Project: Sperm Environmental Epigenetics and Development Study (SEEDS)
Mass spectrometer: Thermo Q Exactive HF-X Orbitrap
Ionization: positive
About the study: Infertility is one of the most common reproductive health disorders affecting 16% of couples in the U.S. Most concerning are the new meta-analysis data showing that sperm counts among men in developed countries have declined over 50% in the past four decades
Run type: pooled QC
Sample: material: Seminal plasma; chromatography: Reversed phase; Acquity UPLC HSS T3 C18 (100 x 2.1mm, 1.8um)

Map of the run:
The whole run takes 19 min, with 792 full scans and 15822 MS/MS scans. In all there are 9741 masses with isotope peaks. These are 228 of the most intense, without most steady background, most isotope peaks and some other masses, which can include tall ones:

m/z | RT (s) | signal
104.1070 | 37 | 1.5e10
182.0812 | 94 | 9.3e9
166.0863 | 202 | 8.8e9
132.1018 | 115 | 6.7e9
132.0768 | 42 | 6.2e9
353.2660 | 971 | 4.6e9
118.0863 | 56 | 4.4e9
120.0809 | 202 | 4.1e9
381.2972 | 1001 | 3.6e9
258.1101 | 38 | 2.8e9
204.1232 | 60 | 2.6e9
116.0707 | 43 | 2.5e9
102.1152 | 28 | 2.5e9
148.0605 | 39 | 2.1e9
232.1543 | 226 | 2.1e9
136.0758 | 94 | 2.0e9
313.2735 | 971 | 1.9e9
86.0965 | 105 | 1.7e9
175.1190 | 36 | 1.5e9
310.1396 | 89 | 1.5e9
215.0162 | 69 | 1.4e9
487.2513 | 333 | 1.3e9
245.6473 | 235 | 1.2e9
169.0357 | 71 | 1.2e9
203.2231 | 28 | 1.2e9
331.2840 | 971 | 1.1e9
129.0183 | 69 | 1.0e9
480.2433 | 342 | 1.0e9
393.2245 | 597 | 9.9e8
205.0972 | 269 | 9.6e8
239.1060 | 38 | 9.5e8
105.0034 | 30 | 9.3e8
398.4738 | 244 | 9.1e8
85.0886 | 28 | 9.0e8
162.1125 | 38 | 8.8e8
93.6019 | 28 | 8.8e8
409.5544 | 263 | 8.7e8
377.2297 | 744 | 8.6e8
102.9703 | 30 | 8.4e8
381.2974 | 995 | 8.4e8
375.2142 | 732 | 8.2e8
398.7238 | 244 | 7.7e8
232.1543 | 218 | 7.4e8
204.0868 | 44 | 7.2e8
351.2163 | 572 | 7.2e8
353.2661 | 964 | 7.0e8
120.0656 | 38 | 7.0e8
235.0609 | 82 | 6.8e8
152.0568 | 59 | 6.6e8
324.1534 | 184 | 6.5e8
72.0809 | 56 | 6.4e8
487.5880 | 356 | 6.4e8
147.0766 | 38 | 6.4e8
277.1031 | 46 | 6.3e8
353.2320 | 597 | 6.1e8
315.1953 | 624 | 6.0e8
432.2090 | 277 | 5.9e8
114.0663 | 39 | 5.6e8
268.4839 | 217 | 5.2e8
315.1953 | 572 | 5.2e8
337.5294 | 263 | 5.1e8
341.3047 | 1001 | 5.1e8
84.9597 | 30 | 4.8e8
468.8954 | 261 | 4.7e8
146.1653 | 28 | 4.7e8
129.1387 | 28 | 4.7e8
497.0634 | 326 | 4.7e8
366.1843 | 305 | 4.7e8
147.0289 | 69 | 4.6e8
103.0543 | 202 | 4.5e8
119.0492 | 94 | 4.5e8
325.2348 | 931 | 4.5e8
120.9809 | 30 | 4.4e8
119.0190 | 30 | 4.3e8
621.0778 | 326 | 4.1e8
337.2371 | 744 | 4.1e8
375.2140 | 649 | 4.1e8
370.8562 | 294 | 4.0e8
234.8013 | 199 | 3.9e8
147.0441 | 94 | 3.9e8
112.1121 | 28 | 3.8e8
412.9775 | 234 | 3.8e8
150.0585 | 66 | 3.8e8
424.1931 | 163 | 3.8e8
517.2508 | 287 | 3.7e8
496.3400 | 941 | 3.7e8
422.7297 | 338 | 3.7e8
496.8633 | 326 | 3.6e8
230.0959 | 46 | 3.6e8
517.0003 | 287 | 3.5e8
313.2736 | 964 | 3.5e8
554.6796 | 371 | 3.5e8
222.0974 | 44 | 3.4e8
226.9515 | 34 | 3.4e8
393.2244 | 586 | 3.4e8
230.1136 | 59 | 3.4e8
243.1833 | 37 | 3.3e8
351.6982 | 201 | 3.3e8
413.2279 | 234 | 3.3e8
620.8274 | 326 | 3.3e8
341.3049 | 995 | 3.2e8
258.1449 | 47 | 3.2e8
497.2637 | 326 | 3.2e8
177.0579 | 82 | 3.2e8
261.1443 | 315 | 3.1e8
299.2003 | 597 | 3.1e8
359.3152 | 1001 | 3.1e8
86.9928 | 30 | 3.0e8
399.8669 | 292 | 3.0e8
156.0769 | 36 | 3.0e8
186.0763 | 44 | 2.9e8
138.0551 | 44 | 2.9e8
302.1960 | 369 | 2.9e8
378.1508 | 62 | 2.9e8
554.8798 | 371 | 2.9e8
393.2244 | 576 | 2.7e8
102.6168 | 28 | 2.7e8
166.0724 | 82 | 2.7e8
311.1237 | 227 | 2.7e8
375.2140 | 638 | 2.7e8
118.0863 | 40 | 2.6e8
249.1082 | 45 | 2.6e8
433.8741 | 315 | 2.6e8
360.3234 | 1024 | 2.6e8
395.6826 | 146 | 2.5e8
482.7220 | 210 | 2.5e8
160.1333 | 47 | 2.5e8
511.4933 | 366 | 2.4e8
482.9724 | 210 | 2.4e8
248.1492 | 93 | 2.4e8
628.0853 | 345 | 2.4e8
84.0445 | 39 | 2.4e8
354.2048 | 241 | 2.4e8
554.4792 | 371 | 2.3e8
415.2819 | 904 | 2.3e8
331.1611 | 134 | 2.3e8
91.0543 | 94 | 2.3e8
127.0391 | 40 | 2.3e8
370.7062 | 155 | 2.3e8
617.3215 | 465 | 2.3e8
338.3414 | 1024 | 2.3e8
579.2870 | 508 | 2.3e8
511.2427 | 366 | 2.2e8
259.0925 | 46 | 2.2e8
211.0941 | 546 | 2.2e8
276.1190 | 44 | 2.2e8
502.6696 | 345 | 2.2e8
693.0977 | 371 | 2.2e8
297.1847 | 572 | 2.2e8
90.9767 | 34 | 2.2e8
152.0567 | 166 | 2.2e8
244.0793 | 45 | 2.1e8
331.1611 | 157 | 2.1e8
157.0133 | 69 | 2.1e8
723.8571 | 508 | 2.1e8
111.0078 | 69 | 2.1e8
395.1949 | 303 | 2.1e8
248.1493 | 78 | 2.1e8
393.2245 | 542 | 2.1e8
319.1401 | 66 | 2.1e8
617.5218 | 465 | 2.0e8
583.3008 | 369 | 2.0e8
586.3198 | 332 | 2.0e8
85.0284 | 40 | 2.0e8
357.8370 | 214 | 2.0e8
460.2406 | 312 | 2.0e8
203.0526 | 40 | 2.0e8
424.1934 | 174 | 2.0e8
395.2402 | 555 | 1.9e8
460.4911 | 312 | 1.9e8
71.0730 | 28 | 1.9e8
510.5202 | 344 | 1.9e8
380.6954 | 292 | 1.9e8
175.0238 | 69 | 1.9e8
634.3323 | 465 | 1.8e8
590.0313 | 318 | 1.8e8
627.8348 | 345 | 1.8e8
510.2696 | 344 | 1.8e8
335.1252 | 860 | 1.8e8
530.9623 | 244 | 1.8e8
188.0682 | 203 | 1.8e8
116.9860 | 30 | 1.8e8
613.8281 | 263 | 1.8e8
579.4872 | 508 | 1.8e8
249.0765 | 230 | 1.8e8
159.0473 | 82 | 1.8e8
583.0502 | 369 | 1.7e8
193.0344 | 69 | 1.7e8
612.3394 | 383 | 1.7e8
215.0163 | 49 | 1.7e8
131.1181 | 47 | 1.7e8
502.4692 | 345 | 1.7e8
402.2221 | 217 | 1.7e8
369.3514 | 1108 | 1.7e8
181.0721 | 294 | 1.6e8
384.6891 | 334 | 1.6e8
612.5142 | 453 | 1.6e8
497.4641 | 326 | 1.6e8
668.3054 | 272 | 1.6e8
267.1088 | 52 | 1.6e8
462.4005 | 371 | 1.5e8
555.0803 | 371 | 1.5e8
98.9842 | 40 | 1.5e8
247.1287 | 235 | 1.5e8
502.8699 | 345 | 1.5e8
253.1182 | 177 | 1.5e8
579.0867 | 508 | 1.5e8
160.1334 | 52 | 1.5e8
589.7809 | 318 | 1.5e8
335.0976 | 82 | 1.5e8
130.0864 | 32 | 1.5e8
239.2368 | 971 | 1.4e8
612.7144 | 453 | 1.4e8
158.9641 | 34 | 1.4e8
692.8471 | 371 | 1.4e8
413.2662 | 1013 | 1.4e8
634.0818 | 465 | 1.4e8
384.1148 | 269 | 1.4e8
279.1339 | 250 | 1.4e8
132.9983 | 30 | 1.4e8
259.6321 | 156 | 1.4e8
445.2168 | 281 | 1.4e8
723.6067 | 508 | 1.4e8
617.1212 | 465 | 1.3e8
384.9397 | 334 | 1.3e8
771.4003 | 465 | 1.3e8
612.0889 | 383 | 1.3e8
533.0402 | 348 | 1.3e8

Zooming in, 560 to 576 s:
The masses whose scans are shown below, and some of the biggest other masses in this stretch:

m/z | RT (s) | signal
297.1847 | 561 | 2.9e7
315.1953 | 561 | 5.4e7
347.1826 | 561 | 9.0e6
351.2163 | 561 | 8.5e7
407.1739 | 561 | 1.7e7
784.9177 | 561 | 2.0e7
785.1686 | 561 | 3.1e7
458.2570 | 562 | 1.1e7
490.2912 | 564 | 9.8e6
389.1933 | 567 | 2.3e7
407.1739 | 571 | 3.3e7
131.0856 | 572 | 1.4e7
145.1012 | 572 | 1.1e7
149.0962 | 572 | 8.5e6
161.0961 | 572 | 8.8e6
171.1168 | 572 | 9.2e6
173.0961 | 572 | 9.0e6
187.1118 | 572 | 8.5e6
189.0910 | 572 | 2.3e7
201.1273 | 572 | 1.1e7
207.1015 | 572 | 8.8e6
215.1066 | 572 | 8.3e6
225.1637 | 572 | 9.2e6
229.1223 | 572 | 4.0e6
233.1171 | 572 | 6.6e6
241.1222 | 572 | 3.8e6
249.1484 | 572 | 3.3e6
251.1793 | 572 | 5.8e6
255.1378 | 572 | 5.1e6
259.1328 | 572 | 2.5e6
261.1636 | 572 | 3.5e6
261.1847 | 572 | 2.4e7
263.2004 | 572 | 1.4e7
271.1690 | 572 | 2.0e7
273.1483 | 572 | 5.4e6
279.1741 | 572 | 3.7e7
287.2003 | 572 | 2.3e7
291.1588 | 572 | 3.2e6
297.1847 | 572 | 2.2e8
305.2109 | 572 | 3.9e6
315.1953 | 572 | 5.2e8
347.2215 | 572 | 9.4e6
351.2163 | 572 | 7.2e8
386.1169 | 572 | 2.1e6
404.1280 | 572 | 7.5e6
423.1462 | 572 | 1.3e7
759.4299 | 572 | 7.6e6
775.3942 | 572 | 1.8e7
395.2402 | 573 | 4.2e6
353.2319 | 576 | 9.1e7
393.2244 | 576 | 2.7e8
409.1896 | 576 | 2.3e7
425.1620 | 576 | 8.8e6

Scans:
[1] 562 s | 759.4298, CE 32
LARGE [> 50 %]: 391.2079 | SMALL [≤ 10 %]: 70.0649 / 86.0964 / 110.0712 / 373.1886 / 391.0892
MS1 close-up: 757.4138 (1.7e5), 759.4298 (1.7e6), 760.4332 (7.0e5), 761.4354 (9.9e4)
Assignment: Ion formula probably C40H64NaO12+. Another ion of the same compound would help confirm this.

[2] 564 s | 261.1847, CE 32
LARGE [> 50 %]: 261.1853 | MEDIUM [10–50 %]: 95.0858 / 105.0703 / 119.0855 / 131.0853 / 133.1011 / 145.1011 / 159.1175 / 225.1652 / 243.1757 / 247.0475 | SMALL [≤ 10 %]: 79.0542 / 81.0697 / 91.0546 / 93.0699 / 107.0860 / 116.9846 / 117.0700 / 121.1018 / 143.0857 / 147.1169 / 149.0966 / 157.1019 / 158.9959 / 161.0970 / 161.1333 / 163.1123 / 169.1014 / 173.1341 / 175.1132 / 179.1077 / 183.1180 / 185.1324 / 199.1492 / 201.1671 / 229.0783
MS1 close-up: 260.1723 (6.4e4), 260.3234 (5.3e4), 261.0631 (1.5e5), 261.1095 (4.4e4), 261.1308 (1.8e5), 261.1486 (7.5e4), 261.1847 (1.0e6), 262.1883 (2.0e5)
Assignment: Composition C17H25O2+; not identified further. (p = 0.99).
Fragment ions: 79.0542 C6H7+ | 81.0697 C6H9+ | 91.0546 C7H7+ | 93.0699 C7H9+ | 95.0858 C7H11+ | 105.0703 C8H9+ | 107.0860 C8H11+ | 117.0700 C9H9+ | 119.0855 C9H11+ | 121.1018 C9H13+ | 131.0853 C10H11+ | 133.1011 C10H13+ | 143.0857 C11H11+ | 145.1011 C11H13+ | 147.1169 C11H15+ | 149.0966 C10H13O+ | 157.1019 C12H13+ | 159.1175 C12H15+ | 161.0970 C11H13O+ | 161.1333 C12H17+ | 163.1123 C11H15O+ (loss of C6H10O) | 179.1077 C11H15O2+ (loss of C6H10) | 183.1180 C14H15+ | 185.1324 C14H17+ (loss of C3H8O2) | 199.1492 C15H19+ (loss of C2H6O2) | 261.1853 C17H25O2+ (precursor)

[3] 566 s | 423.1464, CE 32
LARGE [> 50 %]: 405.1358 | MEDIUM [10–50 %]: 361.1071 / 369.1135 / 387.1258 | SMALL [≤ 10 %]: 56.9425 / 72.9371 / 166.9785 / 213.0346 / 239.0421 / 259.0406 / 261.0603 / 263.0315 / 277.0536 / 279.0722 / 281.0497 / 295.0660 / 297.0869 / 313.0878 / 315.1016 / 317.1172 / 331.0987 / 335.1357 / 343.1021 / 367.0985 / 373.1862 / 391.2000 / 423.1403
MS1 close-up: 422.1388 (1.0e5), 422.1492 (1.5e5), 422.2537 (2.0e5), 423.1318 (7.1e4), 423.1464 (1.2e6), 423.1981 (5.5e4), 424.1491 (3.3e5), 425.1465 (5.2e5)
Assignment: Precursor loses H2O to 405.1358, 2 H2O to 387.1258. Formula candidates: C19H21F2N4O5+ 0.12.

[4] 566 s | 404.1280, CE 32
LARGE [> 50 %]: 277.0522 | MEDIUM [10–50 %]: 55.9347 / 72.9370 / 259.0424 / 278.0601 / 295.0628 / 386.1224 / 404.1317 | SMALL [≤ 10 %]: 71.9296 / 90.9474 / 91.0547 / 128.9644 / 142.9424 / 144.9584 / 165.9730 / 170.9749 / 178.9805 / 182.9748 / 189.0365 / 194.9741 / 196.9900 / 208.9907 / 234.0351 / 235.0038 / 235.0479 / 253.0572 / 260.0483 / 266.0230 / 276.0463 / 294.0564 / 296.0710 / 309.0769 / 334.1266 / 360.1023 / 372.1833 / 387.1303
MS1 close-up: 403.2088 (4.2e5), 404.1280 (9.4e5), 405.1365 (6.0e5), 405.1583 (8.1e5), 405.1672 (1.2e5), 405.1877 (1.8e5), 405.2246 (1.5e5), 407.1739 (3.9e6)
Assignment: Probably not a sample metabolite as such: iron adduct ion, FeC12H32N2O7S+. (p = 0.80)

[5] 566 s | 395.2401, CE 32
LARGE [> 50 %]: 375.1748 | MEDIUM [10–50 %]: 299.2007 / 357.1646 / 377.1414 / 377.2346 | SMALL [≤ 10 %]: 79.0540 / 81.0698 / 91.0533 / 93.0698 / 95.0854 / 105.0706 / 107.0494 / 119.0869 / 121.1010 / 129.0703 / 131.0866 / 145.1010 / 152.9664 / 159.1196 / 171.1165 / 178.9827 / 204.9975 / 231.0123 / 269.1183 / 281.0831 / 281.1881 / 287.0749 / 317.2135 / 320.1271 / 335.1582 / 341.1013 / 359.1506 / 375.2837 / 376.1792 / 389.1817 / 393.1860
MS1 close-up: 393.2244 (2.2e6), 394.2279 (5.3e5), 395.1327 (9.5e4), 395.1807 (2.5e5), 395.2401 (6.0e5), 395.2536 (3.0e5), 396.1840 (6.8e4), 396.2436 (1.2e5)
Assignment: By mass alone: 93.0698 C7H9+, 79.0540 C6H7+. The spectrum may be mixed.

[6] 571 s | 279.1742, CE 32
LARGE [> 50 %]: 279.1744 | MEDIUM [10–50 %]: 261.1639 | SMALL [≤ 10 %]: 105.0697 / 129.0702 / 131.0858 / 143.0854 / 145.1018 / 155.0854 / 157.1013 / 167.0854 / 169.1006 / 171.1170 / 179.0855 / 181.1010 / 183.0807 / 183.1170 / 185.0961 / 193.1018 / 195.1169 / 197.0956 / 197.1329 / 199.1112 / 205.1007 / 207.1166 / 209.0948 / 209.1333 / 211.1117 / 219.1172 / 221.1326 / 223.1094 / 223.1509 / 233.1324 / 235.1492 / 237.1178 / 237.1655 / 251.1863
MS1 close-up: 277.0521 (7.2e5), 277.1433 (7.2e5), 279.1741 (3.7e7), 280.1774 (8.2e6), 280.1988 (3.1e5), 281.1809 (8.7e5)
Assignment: A weak lead: FA 20:8, C20H24O2, [M+H-H2O]+. (p = 0.54).
Fragment ions: 105.0697 C8H9+ | 129.0702 C10H9+ | 131.0858 C10H11+ | 143.0854 C11H11+ | 145.1018 C11H13+ | 155.0854 C12H11+ | 157.1013 C12H13+ | 167.0854 C13H11+ | 169.1006 C13H13+ | 171.1170 C13H15+ | 179.0855 C14H11+ | 181.1010 C14H13+ (loss of C6H10O) | 183.0807 C13H11O+ (loss of C7H12) | 183.1170 C14H15+ (loss of C6H8O) | 185.0961 C13H13O+ (loss of C7H10) | 193.1018 C15H13+ (loss of C5H10O) | 195.1169 C15H15+ (loss of C5H8O) | 197.0956 C14H13O+ (loss of C6H10) | 197.1329 C15H17+ (loss of C5H6O) | 199.1112 C14H15O+ (loss of C6H8) | 205.1007 C16H13+ (loss of C4H10O) | 207.1166 C16H15+ (loss of C4H8O) | 209.1333 C16H17+ (loss of C4H6O) | 211.1117 C15H15O+ (loss of C5H8) | 219.1172 C17H15+ (loss of C3H8O) | 221.1326 C17H17+ (loss of C3H6O) | 233.1324 C18H17+ (loss of C2H6O) | 235.1492 C18H19+ (loss of C2H4O) | 261.1639 C20H21+ (loss of H2O) | 279.1744 C20H23O+ (precursor)

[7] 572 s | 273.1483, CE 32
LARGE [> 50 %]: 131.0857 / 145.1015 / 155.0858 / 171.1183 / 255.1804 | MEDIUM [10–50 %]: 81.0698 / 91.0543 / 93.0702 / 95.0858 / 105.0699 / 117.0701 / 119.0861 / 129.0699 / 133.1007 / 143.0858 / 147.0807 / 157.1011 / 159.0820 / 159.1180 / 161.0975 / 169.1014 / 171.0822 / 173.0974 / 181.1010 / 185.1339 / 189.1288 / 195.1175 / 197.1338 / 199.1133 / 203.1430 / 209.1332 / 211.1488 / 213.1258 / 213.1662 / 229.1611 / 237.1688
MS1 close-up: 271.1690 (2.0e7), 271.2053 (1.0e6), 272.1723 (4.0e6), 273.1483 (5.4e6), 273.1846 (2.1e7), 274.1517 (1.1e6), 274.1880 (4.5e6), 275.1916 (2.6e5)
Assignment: Ion formula probably C17H21O3+. Another ion of the same compound would help confirm this. (p = 0.81) The spectrum may be mixed.
Fragment ions: 81.0698 C6H9+ | 91.0543 C7H7+ | 93.0702 C7H9+ | 95.0858 C7H11+ | 105.0699 C8H9+ | 117.0701 C9H9+ | 119.0861 C9H11+ | 129.0699 C10H9+ | 131.0857 C10H11+ | 133.1007 C10H13+ | 143.0858 C11H11+ | 145.1015 C11H13+ | 147.0807 C10H11O+ | 155.0858 C12H11+ | 157.1011 C12H13+ | 169.1014 C13H13+ | 181.1010 C14H13+ (loss of C3H8O3) | 195.1175 C15H15+ (loss of C2H6O3) | 203.1430 C14H19O+ (loss of C3H2O2) | 209.1332 C16H17+ (loss of CH2O2 + H2O) | 211.1488 C16H19+ (loss of CH2O3)

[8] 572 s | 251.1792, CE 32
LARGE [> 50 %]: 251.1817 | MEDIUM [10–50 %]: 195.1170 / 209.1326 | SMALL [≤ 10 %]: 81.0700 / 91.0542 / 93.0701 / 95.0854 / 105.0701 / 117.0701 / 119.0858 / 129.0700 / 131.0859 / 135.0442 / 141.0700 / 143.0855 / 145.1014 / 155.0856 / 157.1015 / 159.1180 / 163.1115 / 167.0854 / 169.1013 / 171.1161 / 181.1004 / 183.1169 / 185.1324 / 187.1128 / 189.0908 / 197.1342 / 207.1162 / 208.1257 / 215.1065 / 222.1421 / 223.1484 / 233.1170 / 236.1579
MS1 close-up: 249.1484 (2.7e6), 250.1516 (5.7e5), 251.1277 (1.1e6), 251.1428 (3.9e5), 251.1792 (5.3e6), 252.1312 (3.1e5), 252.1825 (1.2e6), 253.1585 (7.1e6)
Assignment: Precursor loses C2H4 to 223.1484, C3H6 to 209.1326, C4H8 to 195.1170, C5H8 to 183.1169. By mass alone: 169.1013 C13H13+, 157.1015 C12H13+, 155.0856 C12H11+, 145.1014 C11H13+, 143.0855 C11H11+, 141.0700 C11H9+, 131.0859 C10H11+, 129.0700 C10H9+, 119.0858 C9H11+, 117.0701 C9H9+, 105.0701 C8H9+, 95.0854 C7H11+, 93.0701 C7H9+, 91.0542 C7H7+, 81.0700 C6H9+.

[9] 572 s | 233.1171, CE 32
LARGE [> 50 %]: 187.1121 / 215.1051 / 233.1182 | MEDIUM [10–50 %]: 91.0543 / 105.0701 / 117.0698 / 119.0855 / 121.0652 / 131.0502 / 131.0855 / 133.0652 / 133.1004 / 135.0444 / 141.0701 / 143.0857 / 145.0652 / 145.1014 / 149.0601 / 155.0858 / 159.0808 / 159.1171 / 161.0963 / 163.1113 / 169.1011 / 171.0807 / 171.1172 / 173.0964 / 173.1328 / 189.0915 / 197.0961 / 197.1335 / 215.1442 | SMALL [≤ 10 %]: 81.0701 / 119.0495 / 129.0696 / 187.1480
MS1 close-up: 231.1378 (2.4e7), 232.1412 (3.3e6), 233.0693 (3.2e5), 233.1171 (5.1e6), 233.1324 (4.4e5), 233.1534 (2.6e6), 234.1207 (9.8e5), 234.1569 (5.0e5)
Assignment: Composition C14H17O3+; not identified further. (p = 1.00).
Fragment ions: 81.0701 C6H9+ | 91.0543 C7H7+ | 105.0701 C8H9+ | 117.0698 C9H9+ | 119.0495 C8H7O+ | 119.0855 C9H11+ | 121.0652 C8H9O+ | 129.0696 C10H9+ | 131.0502 C9H7O+ | 131.0855 C10H11+ | 133.0652 C9H9O+ | 133.1004 C10H13+ | 135.0444 C8H7O2+ (loss of C6H10O) | 141.0701 C11H9+ (loss of C3H8O3) | 143.0857 C11H11+ (loss of C3H6O3) | 145.0652 C10H9O+ (loss of C4H8O2) | 145.1014 C11H13+ (loss of C3H4O3) | 149.0601 C9H9O2+ (loss of C5H8O) | 155.0858 C12H11+ (loss of C2H6O3) | 159.0808 C11H11O+ (loss of C3H6O2) | 159.1171 C12H15+ (loss of C2H2O3) | 161.0963 C11H13O+ (loss of C3H4O2) | 163.1113 C11H15O+ (loss of C3H2O2) | 169.1011 C13H13+ (loss of CH2O2 + H2O) | 171.0807 C12H11O+ (loss of C2H6O2) | 171.1172 C13H15+ (loss of CH2O3) | 173.0964 C12H13O+ (loss of C2H4O2) | 187.1121 C13H15O+ (loss of CH2O2) | 189.0915 C12H13O2+ (loss of C2H4O) | 197.0961 C14H13O+ (loss of 2 H2O) | 233.1182 C14H17O3+ (precursor)

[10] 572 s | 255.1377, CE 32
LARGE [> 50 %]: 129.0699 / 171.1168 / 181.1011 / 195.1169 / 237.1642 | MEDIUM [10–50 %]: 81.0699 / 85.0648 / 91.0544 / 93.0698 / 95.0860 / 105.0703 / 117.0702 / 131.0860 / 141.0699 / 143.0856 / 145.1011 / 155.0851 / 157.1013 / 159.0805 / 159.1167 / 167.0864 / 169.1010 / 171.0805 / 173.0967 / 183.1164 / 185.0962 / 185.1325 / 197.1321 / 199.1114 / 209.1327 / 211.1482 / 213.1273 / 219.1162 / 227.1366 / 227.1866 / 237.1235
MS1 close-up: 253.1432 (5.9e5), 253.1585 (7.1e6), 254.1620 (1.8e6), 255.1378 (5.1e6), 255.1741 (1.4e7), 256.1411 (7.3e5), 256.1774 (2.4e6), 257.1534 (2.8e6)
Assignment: Ion formula probably C17H19O2+. (p = 0.81) The spectrum may be mixed.
Fragment ions: 81.0699 C6H9+ | 85.0648 C5H9O+ | 91.0544 C7H7+ | 93.0698 C7H9+ | 95.0860 C7H11+ | 105.0703 C8H9+ | 117.0702 C9H9+ | 129.0699 C10H9+ | 131.0860 C10H11+ | 141.0699 C11H9+ | 143.0856 C11H11+ | 145.1011 C11H13+ | 155.0851 C12H11+ | 157.1013 C12H13+ (loss of C5H6O2) | 159.0805 C11H11O+ (loss of C6H8O) | 159.1167 C12H15+ (loss of C5H4O2) | 167.0864 C13H11+ (loss of C4H8O2) | 169.1010 C13H13+ (loss of C4H6O2) | 171.0805 C12H11O+ (loss of C5H8O) | 171.1168 C13H15+ (loss of C4H4O2) | 173.0967 C12H13O+ (loss of C5H6O) | 181.1011 C14H13+ (loss of C3H6O2) | 183.1164 C14H15+ (loss of C3H4O2) | 185.0962 C13H13O+ (loss of C4H6O) | 185.1325 C14H17+ (loss of C3H2O2) | 195.1169 C15H15+ (loss of C2H4O2) | 197.1321 C15H17+ (loss of C2H2O2) | 199.1114 C14H15O+ (loss of C3H4O) | 209.1327 C16H17+ (loss of CH2O2) | 211.1482 C16H19+ (loss of CO2) | 213.1273 C15H17O+ (loss of C2H2O) | 219.1162 C17H15+ (loss of 2 H2O)

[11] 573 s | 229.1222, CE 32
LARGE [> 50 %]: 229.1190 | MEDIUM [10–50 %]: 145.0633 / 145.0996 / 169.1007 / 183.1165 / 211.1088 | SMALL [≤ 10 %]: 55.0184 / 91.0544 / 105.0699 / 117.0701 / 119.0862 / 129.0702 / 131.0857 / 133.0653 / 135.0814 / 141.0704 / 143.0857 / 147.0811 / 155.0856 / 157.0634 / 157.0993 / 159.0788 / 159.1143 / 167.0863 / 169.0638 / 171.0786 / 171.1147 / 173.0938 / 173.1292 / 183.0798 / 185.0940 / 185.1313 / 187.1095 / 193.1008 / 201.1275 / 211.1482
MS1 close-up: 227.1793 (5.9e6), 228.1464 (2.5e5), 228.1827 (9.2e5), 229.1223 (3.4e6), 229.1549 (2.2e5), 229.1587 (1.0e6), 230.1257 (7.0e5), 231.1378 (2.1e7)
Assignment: Precursor loses CO to 201.1275, 2 H2O to 193.1008, CH2O2 to 183.1165, C2H4O2 to 169.1007. By mass alone: 169.1007 C13H13+, 167.0863 C13H11+, 155.0856 C12H11+, 143.0857 C11H11+, 141.0704 C11H9+, 131.0857 C10H11+, 129.0702 C10H9+, 119.0862 C9H11+, 117.0701 C9H9+, 105.0699 C8H9+, 91.0544 C7H7+, 55.0184 C3H3O+.

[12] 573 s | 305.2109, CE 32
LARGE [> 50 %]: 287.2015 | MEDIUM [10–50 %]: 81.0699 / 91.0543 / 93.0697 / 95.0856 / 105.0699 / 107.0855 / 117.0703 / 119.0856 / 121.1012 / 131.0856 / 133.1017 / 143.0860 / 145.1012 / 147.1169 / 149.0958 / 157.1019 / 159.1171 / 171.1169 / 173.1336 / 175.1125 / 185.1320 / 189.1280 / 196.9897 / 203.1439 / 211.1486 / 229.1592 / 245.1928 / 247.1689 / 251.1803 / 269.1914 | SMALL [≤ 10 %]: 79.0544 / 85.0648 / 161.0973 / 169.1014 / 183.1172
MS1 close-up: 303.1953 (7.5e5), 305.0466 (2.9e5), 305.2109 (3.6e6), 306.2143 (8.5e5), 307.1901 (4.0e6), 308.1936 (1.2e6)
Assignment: Precursor loses H2O to 287.2015, 3 H2O to 251.1803. By mass alone: 171.1169 C13H15+, 159.1171 C12H15+, 157.1019 C12H13+, 147.1169 C11H15+, 145.1012 C11H13+, 143.0860 C11H11+, 133.1017 C10H13+, 131.0856 C10H11+, 121.1012 C9H13+, 119.0856 C9H11+, 117.0703 C9H9+, 107.0855 C8H11+, 105.0699 C8H9+, 95.0856 C7H11+, 93.0697 C7H9+, 91.0543 C7H7+, 85.0648 C5H9O+, 81.0699 C6H9+, 79.0544 C6H7+.

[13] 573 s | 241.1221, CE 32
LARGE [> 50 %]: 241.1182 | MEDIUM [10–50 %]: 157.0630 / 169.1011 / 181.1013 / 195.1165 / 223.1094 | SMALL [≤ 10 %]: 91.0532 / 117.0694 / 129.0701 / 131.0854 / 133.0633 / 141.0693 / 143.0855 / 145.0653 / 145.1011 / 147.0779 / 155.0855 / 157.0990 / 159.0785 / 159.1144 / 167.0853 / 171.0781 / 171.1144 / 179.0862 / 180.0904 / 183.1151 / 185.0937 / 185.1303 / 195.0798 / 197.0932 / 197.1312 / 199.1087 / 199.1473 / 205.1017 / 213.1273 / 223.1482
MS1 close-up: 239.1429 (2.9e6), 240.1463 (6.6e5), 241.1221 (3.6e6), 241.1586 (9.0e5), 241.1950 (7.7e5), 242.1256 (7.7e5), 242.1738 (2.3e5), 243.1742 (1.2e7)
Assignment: Precursor loses CO to 213.1273, 2 H2O to 205.1017, CH2O2 to 195.1165, C2H4O2 to 181.1013. By mass alone: 169.1011 C13H13+, 155.0855 C12H11+, 145.1011 C11H13+, 143.0855 C11H11+, 131.0854 C10H11+, 129.0701 C10H9+, 117.0694 C9H9+.

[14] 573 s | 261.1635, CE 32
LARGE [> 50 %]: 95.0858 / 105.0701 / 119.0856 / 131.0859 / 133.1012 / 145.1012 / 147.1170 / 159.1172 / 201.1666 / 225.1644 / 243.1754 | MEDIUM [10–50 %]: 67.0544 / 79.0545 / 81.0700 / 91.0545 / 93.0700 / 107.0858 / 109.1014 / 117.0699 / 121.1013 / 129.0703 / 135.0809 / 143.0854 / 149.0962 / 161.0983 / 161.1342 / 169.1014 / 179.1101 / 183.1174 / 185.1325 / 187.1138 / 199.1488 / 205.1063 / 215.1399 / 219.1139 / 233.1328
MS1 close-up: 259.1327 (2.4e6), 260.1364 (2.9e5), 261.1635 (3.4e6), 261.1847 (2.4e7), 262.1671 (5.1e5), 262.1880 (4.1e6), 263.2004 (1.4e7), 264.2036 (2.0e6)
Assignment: Elutes with scan 6, and together they fit one molecule, C20H24O2, as [M+H-H2O]+ there and [M+H-2H2O]+ here. That would make the ion C20H21+.
Fragment ions: 67.0544 C5H7+ | 79.0545 C6H7+ | 81.0700 C6H9+ | 91.0545 C7H7+ | 93.0700 C7H9+ | 95.0858 C7H11+ | 105.0701 C8H9+ | 107.0858 C8H11+ | 109.1014 C8H13+ | 117.0699 C9H9+ | 119.0856 C9H11+ | 121.1013 C9H13+ | 129.0703 C10H9+ | 131.0859 C10H11+ | 133.1012 C10H13+ | 143.0854 C11H11+ | 145.1012 C11H13+ | 147.1170 C11H15+ | 159.1172 C12H15+ | 169.1014 C13H13+ (loss of C7H8) | 183.1174 C14H15+ (loss of C6H6) | 185.1325 C14H17+ (loss of C6H4) | 233.1328 C18H17+ (loss of C2H4)

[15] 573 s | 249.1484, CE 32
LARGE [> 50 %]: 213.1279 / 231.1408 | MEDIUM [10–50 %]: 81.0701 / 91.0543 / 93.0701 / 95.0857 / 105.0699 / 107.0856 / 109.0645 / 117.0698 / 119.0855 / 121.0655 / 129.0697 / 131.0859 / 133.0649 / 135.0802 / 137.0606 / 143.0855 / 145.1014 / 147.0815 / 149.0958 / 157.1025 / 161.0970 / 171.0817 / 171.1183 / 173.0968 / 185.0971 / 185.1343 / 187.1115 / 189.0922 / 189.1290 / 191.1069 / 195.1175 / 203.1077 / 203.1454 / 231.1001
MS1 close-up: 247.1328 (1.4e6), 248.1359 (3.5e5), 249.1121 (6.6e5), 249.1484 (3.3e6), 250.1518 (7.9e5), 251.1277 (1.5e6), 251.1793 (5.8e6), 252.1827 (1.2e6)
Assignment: Precursor loses 2 H2O to 213.1279, C2H6O to 203.1077, 3 H2O to 195.1175. By mass alone: 149.0958 C10H13O+, 145.1014 C11H13+, 143.0855 C11H11+, 135.0802 C9H11O+, 131.0859 C10H11+, 129.0697 C10H9+, 119.0855 C9H11+, 117.0698 C9H9+, 109.0645 C7H9O+, 107.0856 C8H11+, 105.0699 C8H9+, 95.0857 C7H11+, 93.0701 C7H9+, 91.0543 C7H7+, 81.0701 C6H9+.

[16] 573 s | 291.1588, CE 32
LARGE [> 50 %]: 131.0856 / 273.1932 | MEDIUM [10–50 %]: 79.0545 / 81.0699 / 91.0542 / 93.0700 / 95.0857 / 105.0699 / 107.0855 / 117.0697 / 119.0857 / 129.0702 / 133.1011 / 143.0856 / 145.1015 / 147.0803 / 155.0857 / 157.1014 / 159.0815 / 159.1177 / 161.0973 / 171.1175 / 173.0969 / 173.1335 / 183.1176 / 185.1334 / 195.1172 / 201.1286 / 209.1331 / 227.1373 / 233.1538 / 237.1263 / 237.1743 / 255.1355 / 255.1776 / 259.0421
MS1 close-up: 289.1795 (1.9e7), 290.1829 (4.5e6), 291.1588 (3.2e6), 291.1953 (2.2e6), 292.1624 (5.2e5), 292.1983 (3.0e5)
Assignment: Ion formula probably C17H23O4+. This scan alone may not settle the call. (p = 0.82).
Fragment ions: 79.0545 C6H7+ | 81.0699 C6H9+ | 91.0542 C7H7+ | 93.0700 C7H9+ | 95.0857 C7H11+ | 105.0699 C8H9+ | 107.0855 C8H11+ | 117.0697 C9H9+ | 119.0857 C9H11+ | 129.0702 C10H9+ | 131.0856 C10H11+ | 133.1011 C10H13+ | 143.0856 C11H11+ | 145.1015 C11H13+ | 147.0803 C10H11O+ | 155.0857 C12H11+ | 157.1014 C12H13+ | 159.0815 C11H11O+ | 159.1177 C12H15+ | 171.1175 C13H15+ | 173.0969 C12H13O+ | 173.1335 C13H17+ | 183.1176 C14H15+ | 185.1334 C14H17+ | 195.1172 C15H15+ | 209.1331 C16H17+ | 233.1538 C15H21O2+ (loss of C2H2O2)

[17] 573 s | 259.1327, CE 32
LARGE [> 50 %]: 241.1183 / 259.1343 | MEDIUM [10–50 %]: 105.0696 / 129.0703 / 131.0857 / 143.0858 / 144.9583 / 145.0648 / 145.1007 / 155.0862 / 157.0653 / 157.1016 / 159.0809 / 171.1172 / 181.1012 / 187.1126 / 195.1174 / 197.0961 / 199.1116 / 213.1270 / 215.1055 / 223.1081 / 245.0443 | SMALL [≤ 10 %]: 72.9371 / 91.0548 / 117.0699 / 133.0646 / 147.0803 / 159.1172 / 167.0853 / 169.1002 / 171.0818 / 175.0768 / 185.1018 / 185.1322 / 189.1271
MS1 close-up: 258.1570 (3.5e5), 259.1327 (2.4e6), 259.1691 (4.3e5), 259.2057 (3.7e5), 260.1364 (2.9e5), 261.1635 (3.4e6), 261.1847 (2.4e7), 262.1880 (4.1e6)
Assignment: Composition C16H19O3+; not identified further. (p = 0.99).
Fragment ions: 91.0548 C7H7+ | 105.0696 C8H9+ | 117.0699 C9H9+ | 129.0703 C10H9+ | 131.0857 C10H11+ | 133.0646 C9H9O+ | 143.0858 C11H11+ | 145.0648 C10H9O+ | 145.1007 C11H13+ | 147.0803 C10H11O+ | 155.0862 C12H11+ | 157.0653 C11H9O+ | 157.1016 C12H13+ | 159.0809 C11H11O+ | 159.1172 C12H15+ | 167.0853 C13H11+ (loss of C3H8O3) | 171.1172 C13H15+ (loss of C3H4O3) | 181.1012 C14H13+ (loss of C2H6O3) | 185.1322 C14H17+ (loss of C2H2O3) | 187.1126 C13H15O+ (loss of C3H4O2) | 189.1271 C13H17O+ (loss of C3H2O2) | 195.1174 C15H15+ (loss of CH2O2 + H2O) | 197.0961 C14H13O+ (loss of C2H6O2) | 199.1116 C14H15O+ (loss of C2H4O2) | 213.1270 C15H17O+ (loss of CH2O2) | 259.1343 C16H19O3+ (precursor)

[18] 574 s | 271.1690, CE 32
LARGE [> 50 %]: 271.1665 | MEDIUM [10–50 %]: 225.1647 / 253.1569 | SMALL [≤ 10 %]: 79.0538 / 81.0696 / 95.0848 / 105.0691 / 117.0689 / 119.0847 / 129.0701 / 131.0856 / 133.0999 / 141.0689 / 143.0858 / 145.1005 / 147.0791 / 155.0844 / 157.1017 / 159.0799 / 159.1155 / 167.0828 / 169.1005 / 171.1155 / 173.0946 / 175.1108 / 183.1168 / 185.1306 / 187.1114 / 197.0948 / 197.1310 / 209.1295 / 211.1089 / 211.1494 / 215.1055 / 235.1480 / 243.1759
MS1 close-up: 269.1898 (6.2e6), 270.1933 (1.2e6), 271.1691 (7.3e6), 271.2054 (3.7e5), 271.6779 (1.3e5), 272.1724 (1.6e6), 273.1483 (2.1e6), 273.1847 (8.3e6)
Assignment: Precursor loses 2 H2O to 235.1480, CH2O2 to 225.1647, C4H8 to 215.1055. By mass alone: 157.1017 C12H13+, 143.0858 C11H11+, 131.0856 C10H11+, 129.0701 C10H9+, 81.0696 C6H9+, 79.0538 C6H7+.

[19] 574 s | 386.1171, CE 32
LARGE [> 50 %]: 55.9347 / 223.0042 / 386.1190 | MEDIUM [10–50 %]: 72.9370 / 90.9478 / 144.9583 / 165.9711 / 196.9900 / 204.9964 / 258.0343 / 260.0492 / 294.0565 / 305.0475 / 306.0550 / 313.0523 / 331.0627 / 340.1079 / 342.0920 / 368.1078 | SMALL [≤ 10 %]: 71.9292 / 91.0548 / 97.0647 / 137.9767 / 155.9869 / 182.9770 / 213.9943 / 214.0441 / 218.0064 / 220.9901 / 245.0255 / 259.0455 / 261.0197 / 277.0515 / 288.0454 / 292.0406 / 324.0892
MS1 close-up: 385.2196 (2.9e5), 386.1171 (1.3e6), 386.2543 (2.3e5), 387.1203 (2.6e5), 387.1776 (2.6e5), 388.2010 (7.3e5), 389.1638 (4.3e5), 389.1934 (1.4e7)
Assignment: Probably not a sample metabolite as such: iron adduct ion, FeC17H29NO3Cl+. (p = 0.87)

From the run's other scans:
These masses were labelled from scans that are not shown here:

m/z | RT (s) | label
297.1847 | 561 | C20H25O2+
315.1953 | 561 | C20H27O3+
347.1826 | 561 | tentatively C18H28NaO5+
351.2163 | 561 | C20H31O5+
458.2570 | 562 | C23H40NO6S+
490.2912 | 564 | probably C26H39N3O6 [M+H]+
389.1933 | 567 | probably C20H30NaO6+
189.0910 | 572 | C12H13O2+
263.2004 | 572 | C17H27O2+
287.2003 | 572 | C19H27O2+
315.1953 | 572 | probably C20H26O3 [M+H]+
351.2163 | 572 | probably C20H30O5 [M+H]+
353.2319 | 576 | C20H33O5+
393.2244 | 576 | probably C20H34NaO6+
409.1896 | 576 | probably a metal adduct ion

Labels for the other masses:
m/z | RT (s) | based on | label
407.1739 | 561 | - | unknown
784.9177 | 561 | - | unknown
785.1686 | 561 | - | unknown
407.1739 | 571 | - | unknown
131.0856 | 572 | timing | probably an in-source fragment of the molecule that gives 279.1741 (tentatively FA 20:8)
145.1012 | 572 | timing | probably an in-source fragment of the molecule that gives 279.1741 (tentatively FA 20:8)
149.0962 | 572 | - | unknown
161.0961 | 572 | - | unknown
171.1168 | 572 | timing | probably an in-source fragment of the molecule that gives 279.1741 (tentatively FA 20:8)
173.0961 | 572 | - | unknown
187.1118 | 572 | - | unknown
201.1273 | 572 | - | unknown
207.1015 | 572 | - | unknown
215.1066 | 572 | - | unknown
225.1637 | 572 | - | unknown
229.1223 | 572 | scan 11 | unknown
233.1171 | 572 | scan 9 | C14H17O3+
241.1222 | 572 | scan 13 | unknown
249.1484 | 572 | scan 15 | unknown
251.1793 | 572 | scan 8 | unknown
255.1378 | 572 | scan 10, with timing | probably [M+H-2H2O]+ of the molecule that gives 291.1588 (tentatively C17H22O4)
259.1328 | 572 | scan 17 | C16H19O3+
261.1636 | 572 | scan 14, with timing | probably [M+H-2H2O]+ of the molecule that gives 279.1741 (tentatively FA 20:8)
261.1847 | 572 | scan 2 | C17H25O2+
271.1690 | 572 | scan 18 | unknown
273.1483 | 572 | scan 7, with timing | probably [M+H-H2O]+ of the molecule that gives 291.1588 (tentatively C17H22O4)
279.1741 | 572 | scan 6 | tentatively FA 20:8, C20H24O2 [M+H-H2O]+
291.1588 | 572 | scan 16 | tentatively C17H23O4+, which with 273.1483 and 255.1378 fits [M+H]+ of C17H22O4
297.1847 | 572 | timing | probably [M+H]+ of the molecule that gives 279.1741 (tentatively FA 20:8)
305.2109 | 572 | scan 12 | unknown
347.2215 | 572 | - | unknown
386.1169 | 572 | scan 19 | probably an iron adduct ion
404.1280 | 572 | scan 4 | probably an iron adduct ion
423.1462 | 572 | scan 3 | unknown
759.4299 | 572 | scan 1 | tentatively C40H64NaO12+
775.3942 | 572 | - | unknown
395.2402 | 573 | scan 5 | unknown
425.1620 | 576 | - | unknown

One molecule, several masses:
- At 572 s, 6 masses probably come from one molecule, tentatively FA 20:8 (C20H24O2): 279.1741 [M+H-H2O]+, 297.1847 [M+H]+, 261.1636 [M+H-2H2O]+, 131.0856 fragment, 145.1012 fragment and 171.1168 fragment.
- At 572 s, 3 masses probably come from one molecule, C17H22O4: 291.1588 [M+H]+, 273.1483 [M+H-H2O]+ and 255.1378 [M+H-2H2O]+.